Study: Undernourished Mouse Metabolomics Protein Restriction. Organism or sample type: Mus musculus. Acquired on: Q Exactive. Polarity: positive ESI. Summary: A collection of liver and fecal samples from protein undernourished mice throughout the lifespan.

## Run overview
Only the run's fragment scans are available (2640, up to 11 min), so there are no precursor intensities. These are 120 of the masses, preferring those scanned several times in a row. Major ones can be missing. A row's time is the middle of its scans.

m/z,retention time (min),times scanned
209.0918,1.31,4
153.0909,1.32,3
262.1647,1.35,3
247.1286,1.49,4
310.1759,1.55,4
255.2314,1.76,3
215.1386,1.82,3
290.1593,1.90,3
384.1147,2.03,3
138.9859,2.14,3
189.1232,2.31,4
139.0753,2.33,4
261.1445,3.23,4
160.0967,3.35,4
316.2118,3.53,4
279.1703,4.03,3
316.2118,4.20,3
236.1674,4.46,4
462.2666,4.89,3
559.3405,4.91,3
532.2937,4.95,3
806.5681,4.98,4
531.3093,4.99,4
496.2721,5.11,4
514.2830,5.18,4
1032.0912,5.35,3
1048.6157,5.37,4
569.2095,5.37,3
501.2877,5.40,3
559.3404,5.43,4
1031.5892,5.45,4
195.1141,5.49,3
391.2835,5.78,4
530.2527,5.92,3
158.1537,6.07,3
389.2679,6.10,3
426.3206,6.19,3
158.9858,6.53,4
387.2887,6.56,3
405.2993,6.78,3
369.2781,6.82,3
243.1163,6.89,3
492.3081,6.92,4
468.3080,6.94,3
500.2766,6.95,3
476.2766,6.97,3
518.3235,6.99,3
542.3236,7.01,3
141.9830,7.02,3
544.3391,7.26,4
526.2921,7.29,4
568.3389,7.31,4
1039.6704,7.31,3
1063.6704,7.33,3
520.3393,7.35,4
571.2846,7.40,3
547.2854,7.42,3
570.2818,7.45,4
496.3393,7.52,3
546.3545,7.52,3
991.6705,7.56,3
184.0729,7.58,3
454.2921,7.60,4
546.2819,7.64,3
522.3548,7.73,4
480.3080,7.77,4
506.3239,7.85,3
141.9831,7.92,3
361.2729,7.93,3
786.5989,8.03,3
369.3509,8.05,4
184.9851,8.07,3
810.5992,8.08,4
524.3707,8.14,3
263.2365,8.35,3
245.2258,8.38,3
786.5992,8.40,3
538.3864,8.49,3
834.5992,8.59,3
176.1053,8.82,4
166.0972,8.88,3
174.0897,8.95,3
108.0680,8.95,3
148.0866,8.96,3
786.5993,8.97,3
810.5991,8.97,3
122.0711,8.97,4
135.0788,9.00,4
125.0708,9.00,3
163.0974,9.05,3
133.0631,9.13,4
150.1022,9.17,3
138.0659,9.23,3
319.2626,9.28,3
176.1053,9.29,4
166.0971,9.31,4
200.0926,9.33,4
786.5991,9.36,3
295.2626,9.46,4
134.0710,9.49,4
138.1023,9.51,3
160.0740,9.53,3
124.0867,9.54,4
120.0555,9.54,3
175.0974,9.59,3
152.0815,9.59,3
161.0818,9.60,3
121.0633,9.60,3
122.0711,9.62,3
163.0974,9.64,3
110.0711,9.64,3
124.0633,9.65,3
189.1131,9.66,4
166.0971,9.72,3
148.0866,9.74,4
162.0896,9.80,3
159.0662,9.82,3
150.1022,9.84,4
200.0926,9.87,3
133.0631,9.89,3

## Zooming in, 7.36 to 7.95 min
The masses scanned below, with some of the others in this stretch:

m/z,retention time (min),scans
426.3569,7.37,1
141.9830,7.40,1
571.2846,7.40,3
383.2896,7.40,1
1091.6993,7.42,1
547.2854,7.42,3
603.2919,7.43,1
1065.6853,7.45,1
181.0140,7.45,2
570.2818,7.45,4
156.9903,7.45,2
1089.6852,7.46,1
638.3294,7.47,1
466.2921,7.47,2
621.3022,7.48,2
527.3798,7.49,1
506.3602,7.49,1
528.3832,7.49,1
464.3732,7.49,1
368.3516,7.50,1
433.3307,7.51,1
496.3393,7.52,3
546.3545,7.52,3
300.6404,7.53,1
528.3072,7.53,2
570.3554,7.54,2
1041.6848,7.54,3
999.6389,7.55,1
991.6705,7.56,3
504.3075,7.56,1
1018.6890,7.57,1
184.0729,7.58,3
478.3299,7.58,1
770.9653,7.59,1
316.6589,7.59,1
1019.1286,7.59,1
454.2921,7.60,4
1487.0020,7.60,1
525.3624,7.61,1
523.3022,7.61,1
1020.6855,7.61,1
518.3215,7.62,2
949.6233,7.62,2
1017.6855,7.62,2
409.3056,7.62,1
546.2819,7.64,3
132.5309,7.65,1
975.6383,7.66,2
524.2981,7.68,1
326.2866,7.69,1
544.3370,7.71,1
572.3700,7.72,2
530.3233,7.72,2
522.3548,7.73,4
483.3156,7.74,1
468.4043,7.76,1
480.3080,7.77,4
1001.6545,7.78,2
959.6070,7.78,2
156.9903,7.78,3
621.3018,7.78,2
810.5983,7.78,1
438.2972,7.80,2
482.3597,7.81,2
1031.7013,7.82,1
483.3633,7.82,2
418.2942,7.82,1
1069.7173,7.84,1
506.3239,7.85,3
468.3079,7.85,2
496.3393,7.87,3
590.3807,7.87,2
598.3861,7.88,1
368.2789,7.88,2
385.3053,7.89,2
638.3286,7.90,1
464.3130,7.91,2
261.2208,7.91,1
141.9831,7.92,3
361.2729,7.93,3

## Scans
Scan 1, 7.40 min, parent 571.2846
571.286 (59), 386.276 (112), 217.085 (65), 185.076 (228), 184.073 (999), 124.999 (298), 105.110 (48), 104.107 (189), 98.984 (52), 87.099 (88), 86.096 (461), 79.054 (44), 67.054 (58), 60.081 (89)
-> Tentatively the lipid LPS 22:6 (C28H44NO9P, [M+H]+). What was isolated is the M+1 isotope of that ion. Estimated probability 0.58.

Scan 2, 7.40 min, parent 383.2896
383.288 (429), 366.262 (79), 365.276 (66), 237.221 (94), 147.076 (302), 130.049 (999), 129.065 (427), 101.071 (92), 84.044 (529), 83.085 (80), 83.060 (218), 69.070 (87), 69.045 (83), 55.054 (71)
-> Tentatively the lipid FA 16:1 amide of glutamine (C21H38N2O4, [M+H]+). Estimated probability 0.57.
Annotated peaks:
  383.288 C21H39N2O4+ (precursor)
  366.262 C21H36NO4+ (NH3 lost)
  237.221 C16H29O+
  147.076 C5H11N2O3+
  130.049 C5H8NO3+
  129.065 C5H9N2O2+
  101.071 C4H9N2O+
  84.044 C4H6NO+
  83.085 C6H11+
  83.060 C4H7N2+
  69.070 C5H9+
  69.045 C3H5N2+
  55.054 C4H7+

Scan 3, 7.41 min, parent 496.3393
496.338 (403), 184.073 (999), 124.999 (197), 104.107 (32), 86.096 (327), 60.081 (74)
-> Lipid: LPC 16:0 (C24H50NO7P, [M+H]+).
Annotated peaks:
  496.338 C24H51NO7P+ (precursor)
  184.073 C5H15NO4P+
  124.999 C2H6O4P+
  86.096 C5H12N+
  60.081 C3H10N+

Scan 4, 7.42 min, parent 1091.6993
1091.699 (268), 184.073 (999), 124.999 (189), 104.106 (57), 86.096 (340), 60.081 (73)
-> Tentatively the lipid LPC 20:3 or its isomer PC O-20:3 (C28H52NO7P, [2M+H]+). This ion alone may not settle the call. Estimated probability 0.56.
Annotated peaks:
  1091.699 C56H105N2O14P2+ (precursor)
  184.073 C5H15NO4P+
  124.999 C2H6O4P+
  104.106 C5H14NO+
  86.096 C5H12N+
  60.081 C3H10N+

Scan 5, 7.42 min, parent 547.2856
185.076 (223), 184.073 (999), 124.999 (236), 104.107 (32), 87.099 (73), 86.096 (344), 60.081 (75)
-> By mass alone: 86.096 C5H12N+, 60.081 C3H10N+. No formula scored well. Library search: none.

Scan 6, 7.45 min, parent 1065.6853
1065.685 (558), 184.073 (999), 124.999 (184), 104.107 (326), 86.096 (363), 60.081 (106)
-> Probably LPC 18:1, C26H52NO7P, as [2M+Na]+. This ion alone may not settle the call. Estimated probability 0.89.
Annotated peaks:
  1065.685 C52H104N2NaO14P2+ (precursor)
  104.107 C5H14NO+
  86.096 C5H12N+
  60.081 C3H10N+

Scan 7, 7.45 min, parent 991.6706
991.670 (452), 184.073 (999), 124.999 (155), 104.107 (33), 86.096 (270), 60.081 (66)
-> Comes out with scan 3, and the two masses fit one molecule, C24H50NO7P, as [M+H]+ there and [2M+H]+ here. That would make the ion C48H101N2O14P2+.
Annotated peaks:
  991.670 C48H101N2O14P2+ (precursor)
  184.073 C5H15NO4P+
  124.999 C2H6O4P+
  86.096 C5H12N+
  60.081 C3H10N+

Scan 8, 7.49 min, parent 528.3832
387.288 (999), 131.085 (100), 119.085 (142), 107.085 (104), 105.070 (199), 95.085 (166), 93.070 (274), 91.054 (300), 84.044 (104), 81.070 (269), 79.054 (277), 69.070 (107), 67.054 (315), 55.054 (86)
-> C27H51N4O6+; most likely C27H50N4O6 as [M+H]+. No structure assigned. Estimated probability 0.88. Class: Carboxylic acids and derivatives. What was isolated is the M+1 isotope of that ion.

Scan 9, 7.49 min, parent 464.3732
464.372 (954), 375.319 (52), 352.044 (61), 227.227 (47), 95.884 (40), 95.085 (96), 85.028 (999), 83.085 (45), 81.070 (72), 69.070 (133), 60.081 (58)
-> Best ion formula, uncertain: C28H50NO4+. Estimated probability 0.89.
Annotated peaks:
  464.372 C28H50NO4+ (precursor)
  95.085 C7H11+
  85.028 C4H5O2+
  83.085 C6H11+
  81.070 C6H9+
  69.070 C5H9+
  60.081 C3H10N+

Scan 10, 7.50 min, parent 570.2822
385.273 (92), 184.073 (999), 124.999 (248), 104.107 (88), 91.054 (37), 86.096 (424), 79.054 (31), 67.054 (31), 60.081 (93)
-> Tentatively the lipid LPS 22:6 (C28H44NO9P, [M+H]+). This scan alone may not settle the call. Estimated probability 0.58.
Annotated peaks:
  385.273 C25H37O3+
  184.073 C5H15NO4P+
  124.999 C2H6O4P+
  104.107 C5H14NO+
  86.096 C5H12N+
  60.081 C3H10N+

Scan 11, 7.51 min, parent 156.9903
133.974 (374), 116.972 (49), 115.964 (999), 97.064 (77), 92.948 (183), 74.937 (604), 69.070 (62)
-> Reads as inorganic or metal-containing ion. Estimated probability 0.80.

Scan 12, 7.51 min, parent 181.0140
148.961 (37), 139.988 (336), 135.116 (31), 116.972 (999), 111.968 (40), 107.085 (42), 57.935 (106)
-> Reads as inorganic or metal-containing ion. Estimated probability 0.80.

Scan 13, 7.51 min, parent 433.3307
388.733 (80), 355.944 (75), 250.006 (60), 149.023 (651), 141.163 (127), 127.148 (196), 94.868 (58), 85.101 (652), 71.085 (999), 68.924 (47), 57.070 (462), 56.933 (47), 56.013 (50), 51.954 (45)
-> C27H45O4+; most likely C27H44O4 as [M+H]+. No structure assigned. Estimated probability 0.90. Class: Benzene and substituted derivatives.
Annotated peaks:
  149.023 C8H5O3+
  141.163 C10H21+
  127.148 C9H19+
  85.101 C6H13+
  71.085 C5H11+
  57.070 C4H9+
Ranked candidates for C27H44O4 [M+H]+:
  CC(C)CCCCCCCOC(=O)c1ccccc1C(=O)OCCCCCCC(C)C 0.14
  2-O-decyl 1-O-nonyl benzene-1,2-dicarboxylate, CCCCCCCCCCOC(=O)c1ccccc1C(=O)OCCCCCCCCC 0.09
  not listed 0.77

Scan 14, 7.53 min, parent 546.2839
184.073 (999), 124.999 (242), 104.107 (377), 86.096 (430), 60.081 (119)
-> By mass alone: 104.107 C5H14NO+, 86.096 C5H12N+, 60.081 C3H10N+. Commonly read as 104.107 (choline), though other structures fit. No formula scored well. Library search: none.

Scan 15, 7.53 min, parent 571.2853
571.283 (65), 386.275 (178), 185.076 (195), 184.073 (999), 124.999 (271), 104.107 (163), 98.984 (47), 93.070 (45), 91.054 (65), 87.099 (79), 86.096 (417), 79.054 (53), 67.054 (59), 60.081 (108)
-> Tentatively the lipid LPS 22:6 (C28H44NO9P, [M+H]+). What was isolated is the M+1 isotope of that ion. Estimated probability 0.58.

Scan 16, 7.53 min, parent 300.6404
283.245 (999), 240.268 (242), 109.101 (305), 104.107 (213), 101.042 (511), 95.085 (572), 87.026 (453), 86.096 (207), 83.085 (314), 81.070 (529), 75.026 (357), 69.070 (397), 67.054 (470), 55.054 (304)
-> By mass alone: 95.085 C7H11+, 86.096 C5H12N+, 83.085 C6H11+, 81.070 C6H9+, 69.070 C5H9+, 67.054 C5H7+, 55.054 C4H7+. No formula scored well. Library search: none.

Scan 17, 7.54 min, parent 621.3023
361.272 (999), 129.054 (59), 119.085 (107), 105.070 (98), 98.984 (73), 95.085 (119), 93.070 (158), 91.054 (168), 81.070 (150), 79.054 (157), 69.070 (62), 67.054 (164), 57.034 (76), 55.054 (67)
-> Tentatively the lipid LPI 20:4 (C29H49O12P, [M+H]+). Estimated probability 0.55.
Annotated peaks:
  361.272 C23H37O3+
  129.054 C6H9O3+
  119.085 C9H11+
  105.070 C8H9+
  98.984 H4O4P+
  95.085 C7H11+
  93.070 C7H9+
  91.054 C7H7+
  81.070 C6H9+
  79.054 C6H7+
  69.070 C5H9+
  67.054 C5H7+
  57.034 C3H5O+
  55.054 C4H7+

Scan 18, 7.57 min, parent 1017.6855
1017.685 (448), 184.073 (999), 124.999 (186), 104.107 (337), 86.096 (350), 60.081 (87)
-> By mass alone: 104.107 C5H14NO+, 86.096 C5H12N+, 60.081 C3H10N+. Commonly read as 104.107 (choline), though other structures fit. No formula scored well. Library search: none.

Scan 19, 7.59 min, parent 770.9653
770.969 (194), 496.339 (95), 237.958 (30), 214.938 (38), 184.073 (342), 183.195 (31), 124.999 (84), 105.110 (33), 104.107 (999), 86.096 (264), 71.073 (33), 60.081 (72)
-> By mass alone: 104.107 C5H14NO+, 86.096 C5H12N+, 60.081 C3H10N+. Commonly read as 104.107 (choline), though other structures fit. No formula scored well. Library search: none.

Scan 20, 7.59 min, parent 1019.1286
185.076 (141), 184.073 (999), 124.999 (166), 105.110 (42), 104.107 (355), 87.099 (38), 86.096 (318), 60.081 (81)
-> By mass alone: 104.107 C5H14NO+, 86.096 C5H12N+, 60.081 C3H10N+. Commonly read as 104.107 (choline), though other structures fit. No formula scored well. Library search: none.

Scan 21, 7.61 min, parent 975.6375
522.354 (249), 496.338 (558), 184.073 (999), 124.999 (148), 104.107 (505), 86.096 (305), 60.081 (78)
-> By mass alone: 104.107 C5H14NO+, 86.096 C5H12N+, 60.081 C3H10N+. Commonly read as 104.107 (choline), though other structures fit. No formula scored well. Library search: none.

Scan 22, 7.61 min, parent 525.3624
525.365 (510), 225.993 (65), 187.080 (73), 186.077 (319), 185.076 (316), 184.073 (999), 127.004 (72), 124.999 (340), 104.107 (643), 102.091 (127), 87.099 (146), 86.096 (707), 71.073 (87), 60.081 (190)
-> By mass alone: 104.107 C5H14NO+, 102.091 C5H12NO+, 86.096 C5H12N+, 60.081 C3H10N+. Commonly read as 104.107 (choline), though other structures fit. No formula scored well. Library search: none.

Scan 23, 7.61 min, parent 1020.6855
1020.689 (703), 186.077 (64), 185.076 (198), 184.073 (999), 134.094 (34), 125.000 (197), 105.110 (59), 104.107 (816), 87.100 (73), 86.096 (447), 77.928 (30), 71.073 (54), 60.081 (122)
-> By mass alone: 104.107 C5H14NO+, 86.096 C5H12N+, 60.081 C3H10N+. Commonly read as 104.107 (choline), though other structures fit. No formula scored well. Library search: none.

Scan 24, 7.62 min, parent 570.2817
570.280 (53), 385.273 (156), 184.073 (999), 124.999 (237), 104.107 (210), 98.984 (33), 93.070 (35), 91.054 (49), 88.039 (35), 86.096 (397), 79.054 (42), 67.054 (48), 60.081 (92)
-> Tentatively the lipid LPS 22:6 (C28H44NO9P, [M+H]+). This scan alone may not settle the call. Estimated probability 0.58.
Annotated peaks:
  570.280 C28H45NO9P+ (precursor)
  385.273 C25H37O3+
  184.073 C5H15NO4P+
  124.999 C2H6O4P+
  104.107 C5H14NO+
  91.054 C7H7+
  86.096 C5H12N+
  79.054 C6H7+
  67.054 C5H7+
  60.081 C3H10N+

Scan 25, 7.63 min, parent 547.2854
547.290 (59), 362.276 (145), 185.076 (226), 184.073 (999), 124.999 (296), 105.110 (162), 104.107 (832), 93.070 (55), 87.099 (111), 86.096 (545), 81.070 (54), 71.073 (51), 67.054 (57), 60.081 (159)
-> By mass alone: 104.107 C5H14NO+, 93.070 C7H9+, 86.096 C5H12N+, 81.070 C6H9+, 67.054 C5H7+, 60.081 C3H10N+. Commonly read as 104.107 (choline), though other structures fit. No formula scored well. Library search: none.

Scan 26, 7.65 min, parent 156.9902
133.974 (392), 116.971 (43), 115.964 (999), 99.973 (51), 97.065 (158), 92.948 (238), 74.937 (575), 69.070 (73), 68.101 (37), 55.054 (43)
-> Reads as inorganic or metal-containing ion. Estimated probability 0.80.

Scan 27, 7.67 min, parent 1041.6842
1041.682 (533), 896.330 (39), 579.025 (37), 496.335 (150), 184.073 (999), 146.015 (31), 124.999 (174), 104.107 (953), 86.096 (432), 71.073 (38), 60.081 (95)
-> C50H104N2NaO14P2+; most likely C25H52NO7P as [2M+Na]+. No structure assigned. This ion alone may not settle the call. Estimated probability 0.71.
Annotated peaks:
  1041.682 C50H104N2NaO14P2+ (precursor)
  104.107 C5H14NO+
  86.096 C5H12N+
  60.081 C3H10N+

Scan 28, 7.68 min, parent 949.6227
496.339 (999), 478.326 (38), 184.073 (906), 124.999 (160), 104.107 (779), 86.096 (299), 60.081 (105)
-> By mass alone: 104.107 C5H14NO+, 86.096 C5H12N+, 60.081 C3H10N+. Commonly read as 104.107 (choline), though other structures fit. No formula scored well. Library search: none.

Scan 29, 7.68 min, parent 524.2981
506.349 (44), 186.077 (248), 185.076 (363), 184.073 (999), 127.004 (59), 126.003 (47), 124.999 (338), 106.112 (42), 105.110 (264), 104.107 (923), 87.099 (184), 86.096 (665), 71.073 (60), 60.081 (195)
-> Tentatively the lipid PC 16:1;O (C24H46NO9P, [M+H]+). Estimated probability 0.70.
Annotated peaks:
  184.073 C5H15NO4P+
  124.999 C2H6O4P+
  104.107 C5H14NO+
  86.096 C5H12N+
  60.081 C3H10N+

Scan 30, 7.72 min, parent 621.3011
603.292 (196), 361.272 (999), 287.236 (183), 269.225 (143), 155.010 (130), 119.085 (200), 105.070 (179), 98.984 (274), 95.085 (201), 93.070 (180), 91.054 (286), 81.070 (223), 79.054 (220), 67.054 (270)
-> Tentatively the lipid LPI 20:4 (C29H49O12P, [M+H]+). Estimated probability 0.55.
Annotated peaks:
  603.292 C29H48O11P+ (H2O lost)
  361.272 C23H37O3+
  287.236 C20H31O+
  269.225 C20H29+
  155.010 C3H8O5P+
  119.085 C9H11+
  105.070 C8H9+
  98.984 H4O4P+
  95.085 C7H11+
  93.070 C7H9+
  91.054 C7H7+
  81.070 C6H9+
  79.054 C6H7+
  67.054 C5H7+

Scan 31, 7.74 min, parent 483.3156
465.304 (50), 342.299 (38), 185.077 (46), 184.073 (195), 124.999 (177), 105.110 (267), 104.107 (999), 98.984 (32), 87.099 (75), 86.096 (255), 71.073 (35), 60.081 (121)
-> By mass alone: 104.107 C5H14NO+, 86.096 C5H12N+, 60.081 C3H10N+. Commonly read as 104.107 (choline), though other structures fit. No formula scored well. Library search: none.

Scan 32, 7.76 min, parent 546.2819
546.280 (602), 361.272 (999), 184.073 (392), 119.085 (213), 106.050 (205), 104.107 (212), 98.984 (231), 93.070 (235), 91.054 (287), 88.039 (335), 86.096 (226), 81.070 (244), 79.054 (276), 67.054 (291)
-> Comes out with scan 29, and the two masses fit one molecule, C24H46NO9P, as [M+H]+ there and [M+Na]+ here. From this scan alone: Tentatively the lipid LPS 20:4 (C26H44NO9P, [M+H]+). Estimated probability 0.56.
Annotated peaks:
  546.280 C26H45NO9P+ (precursor)
  361.272 C23H37O3+
  184.073 C5H15NO4P+
  119.085 C9H11+
  106.050 C3H8NO3+
  104.107 C5H14NO+
  98.984 H4O4P+
  93.070 C7H9+
  91.054 C7H7+
  88.039 C3H6NO2+
  86.096 C5H12N+
  81.070 C6H9+
  79.054 C6H7+
  67.054 C5H7+

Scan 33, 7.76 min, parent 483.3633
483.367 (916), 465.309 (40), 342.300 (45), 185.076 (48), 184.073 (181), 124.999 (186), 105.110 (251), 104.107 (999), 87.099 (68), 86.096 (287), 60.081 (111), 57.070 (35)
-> Probably LPC O-16:0, C24H52NO6P, as [M+H]+. What was isolated is the M+1 isotope of that ion. Estimated probability 0.85.

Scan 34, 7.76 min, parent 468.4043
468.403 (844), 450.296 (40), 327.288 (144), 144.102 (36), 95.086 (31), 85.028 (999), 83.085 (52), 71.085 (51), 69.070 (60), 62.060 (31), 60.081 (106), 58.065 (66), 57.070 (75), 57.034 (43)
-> Tentatively the lipid CAR 21:1 (C28H53NO4, [M+H]+). Estimated probability 0.63.
Annotated peaks:
  468.403 C28H54NO4+ (precursor)
  327.288 C20H39O3+
  85.028 C4H5O2+
  83.085 C6H11+
  71.085 C5H11+
  69.070 C5H9+
  60.081 C3H10N+
  58.065 C3H8N+
  57.070 C4H9+
  57.034 C3H5O+

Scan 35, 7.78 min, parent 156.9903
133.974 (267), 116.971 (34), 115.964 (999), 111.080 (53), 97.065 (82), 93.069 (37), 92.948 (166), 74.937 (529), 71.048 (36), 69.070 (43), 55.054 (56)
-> Reads as inorganic or metal-containing ion. Estimated probability 0.80.

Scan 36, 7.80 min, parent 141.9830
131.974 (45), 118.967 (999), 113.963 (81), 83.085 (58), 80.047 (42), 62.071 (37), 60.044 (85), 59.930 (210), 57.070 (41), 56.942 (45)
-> Reads as inorganic or metal-containing ion. Estimated probability 0.80.

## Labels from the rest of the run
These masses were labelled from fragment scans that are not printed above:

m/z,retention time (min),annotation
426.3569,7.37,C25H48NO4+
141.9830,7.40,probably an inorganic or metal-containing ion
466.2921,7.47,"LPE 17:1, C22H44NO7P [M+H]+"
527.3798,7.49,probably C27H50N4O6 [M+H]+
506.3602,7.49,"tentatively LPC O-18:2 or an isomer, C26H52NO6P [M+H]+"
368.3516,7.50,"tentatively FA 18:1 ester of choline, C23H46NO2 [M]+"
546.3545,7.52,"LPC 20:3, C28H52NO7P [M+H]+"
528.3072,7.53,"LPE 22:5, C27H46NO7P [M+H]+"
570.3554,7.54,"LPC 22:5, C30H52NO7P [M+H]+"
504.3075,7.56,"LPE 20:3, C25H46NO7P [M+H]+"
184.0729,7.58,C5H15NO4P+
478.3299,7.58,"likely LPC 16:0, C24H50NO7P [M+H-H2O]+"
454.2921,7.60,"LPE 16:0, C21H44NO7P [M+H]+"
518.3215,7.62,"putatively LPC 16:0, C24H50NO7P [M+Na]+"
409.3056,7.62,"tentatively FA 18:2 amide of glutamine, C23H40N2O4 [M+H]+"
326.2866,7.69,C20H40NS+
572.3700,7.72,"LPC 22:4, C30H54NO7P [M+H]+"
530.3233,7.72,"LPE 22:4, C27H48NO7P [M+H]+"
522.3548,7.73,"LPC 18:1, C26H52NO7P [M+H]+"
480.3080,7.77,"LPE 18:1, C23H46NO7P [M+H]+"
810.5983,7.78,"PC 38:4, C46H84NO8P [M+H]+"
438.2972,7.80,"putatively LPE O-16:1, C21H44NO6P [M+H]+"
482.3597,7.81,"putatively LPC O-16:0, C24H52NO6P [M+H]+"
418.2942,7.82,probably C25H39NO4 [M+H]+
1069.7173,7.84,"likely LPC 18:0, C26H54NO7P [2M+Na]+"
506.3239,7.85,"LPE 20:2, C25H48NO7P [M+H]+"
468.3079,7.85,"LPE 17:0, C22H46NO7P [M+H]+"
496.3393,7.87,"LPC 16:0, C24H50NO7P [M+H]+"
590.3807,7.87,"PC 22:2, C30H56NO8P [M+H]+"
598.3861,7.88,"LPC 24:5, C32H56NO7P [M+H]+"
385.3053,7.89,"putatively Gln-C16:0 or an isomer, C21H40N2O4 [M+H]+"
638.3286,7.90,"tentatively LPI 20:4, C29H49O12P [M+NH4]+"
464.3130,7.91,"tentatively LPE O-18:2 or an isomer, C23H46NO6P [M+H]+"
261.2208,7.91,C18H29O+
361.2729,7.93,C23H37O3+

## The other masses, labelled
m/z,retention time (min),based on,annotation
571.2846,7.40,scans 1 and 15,perhaps an isotope peak of C28H45NO9P+
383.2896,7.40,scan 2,"tentatively FA 16:1 amide of glutamine, C21H38N2O4 [M+H]+"
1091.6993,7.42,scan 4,"tentatively LPC 20:3 or its isomer PC O-20:3, C28H52NO7P [2M+H]+"
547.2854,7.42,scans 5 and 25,unlabelled
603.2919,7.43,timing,probably [M+H-H2O]+ of the molecule that gives 621.3022 (tentatively LPI 20:4)
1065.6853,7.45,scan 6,"likely LPC 18:1, C26H52NO7P [2M+Na]+"
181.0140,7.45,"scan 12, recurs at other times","probably an inorganic or metal-containing ion (perhaps background, or a peak's tail)"
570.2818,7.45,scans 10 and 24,"tentatively LPS 22:6, C28H44NO9P [M+H]+"
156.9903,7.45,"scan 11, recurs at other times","probably an inorganic or metal-containing ion (perhaps background, or a peak's tail)"
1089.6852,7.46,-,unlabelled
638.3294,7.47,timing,probably [M+NH4]+ of the molecule that gives 621.3022 (tentatively LPI 20:4)
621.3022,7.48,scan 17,"tentatively LPI 20:4, C29H49O12P [M+H]+"
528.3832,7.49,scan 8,perhaps an isotope peak of C27H51N4O6+
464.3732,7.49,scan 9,tentatively C28H50NO4+
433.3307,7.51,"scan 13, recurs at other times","probably C27H44O4 [M+H]+ (perhaps background, or a peak's tail)"
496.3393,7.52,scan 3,"LPC 16:0, C24H50NO7P [M+H]+"
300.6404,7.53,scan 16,unlabelled
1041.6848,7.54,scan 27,probably C25H52NO7P [2M+Na]+
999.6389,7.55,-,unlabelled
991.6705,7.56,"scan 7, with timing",probably [2M+H]+ of the molecule that gives 496.3393 (LPC 16:0)
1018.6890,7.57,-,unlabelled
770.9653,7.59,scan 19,unlabelled
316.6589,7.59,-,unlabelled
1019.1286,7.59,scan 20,unlabelled
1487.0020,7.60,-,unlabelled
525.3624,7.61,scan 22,unlabelled
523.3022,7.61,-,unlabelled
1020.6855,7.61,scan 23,unlabelled
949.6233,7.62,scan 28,unlabelled
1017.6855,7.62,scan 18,unlabelled
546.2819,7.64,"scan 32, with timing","tentatively LPS 20:4, C26H44NO9P [M+H]+, though it may just be [M+Na]+ of the molecule that gives 524.2981 (tentatively PC 16:1;O)"
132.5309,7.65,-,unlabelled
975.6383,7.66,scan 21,unlabelled
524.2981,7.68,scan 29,"tentatively PC 16:1;O, C24H46NO9P [M+H]+"
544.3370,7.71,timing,probably [M+Na]+ of the molecule that gives 522.3548 (LPC 18:1)
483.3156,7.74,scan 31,unlabelled
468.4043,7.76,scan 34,"tentatively CAR 21:1, C28H53NO4 [M+H]+"
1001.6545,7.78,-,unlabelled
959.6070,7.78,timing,probably [2M+H]+ of the molecule that gives 480.3080 (LPE 18:1)
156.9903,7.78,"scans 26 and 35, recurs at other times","probably an inorganic or metal-containing ion (perhaps background, or a peak's tail)"
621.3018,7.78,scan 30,"tentatively LPI 20:4, C29H49O12P [M+H]+"
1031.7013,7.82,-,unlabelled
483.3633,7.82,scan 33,perhaps an isotope peak of C24H53NO6P+
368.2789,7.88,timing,probably [M+H-NH3]+ of the molecule that gives 385.3053 (putatively Gln-C16:0 or an isomer)
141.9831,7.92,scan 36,probably an inorganic or metal-containing ion

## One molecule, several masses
- At 7.48 min, 3 masses probably come from one molecule, tentatively LPI 20:4 (C29H49O12P): 621.3022 [M+H]+, 638.3294 [M+NH4]+ and 603.2919 [M+H-H2O]+.
- At 7.52 min, 2 masses probably come from one molecule, LPC 16:0 (C24H50NO7P): 496.3393 [M+H]+ and 991.6705 [2M+H]+.
- At 7.73 min, 2 masses probably come from one molecule, LPC 18:1 (C26H52NO7P): 522.3548 [M+H]+ and 544.3370 [M+Na]+.
- At 7.77 min, 2 masses probably come from one molecule, LPE 18:1 (C23H46NO7P): 480.3080 [M+H]+ and 959.6070 [2M+H]+.
- At 7.89 min, 2 masses probably come from one molecule, putatively Gln-C16:0 or an isomer (C21H40N2O4): 385.3053 [M+H]+ and 368.2789 [M+H-NH3]+.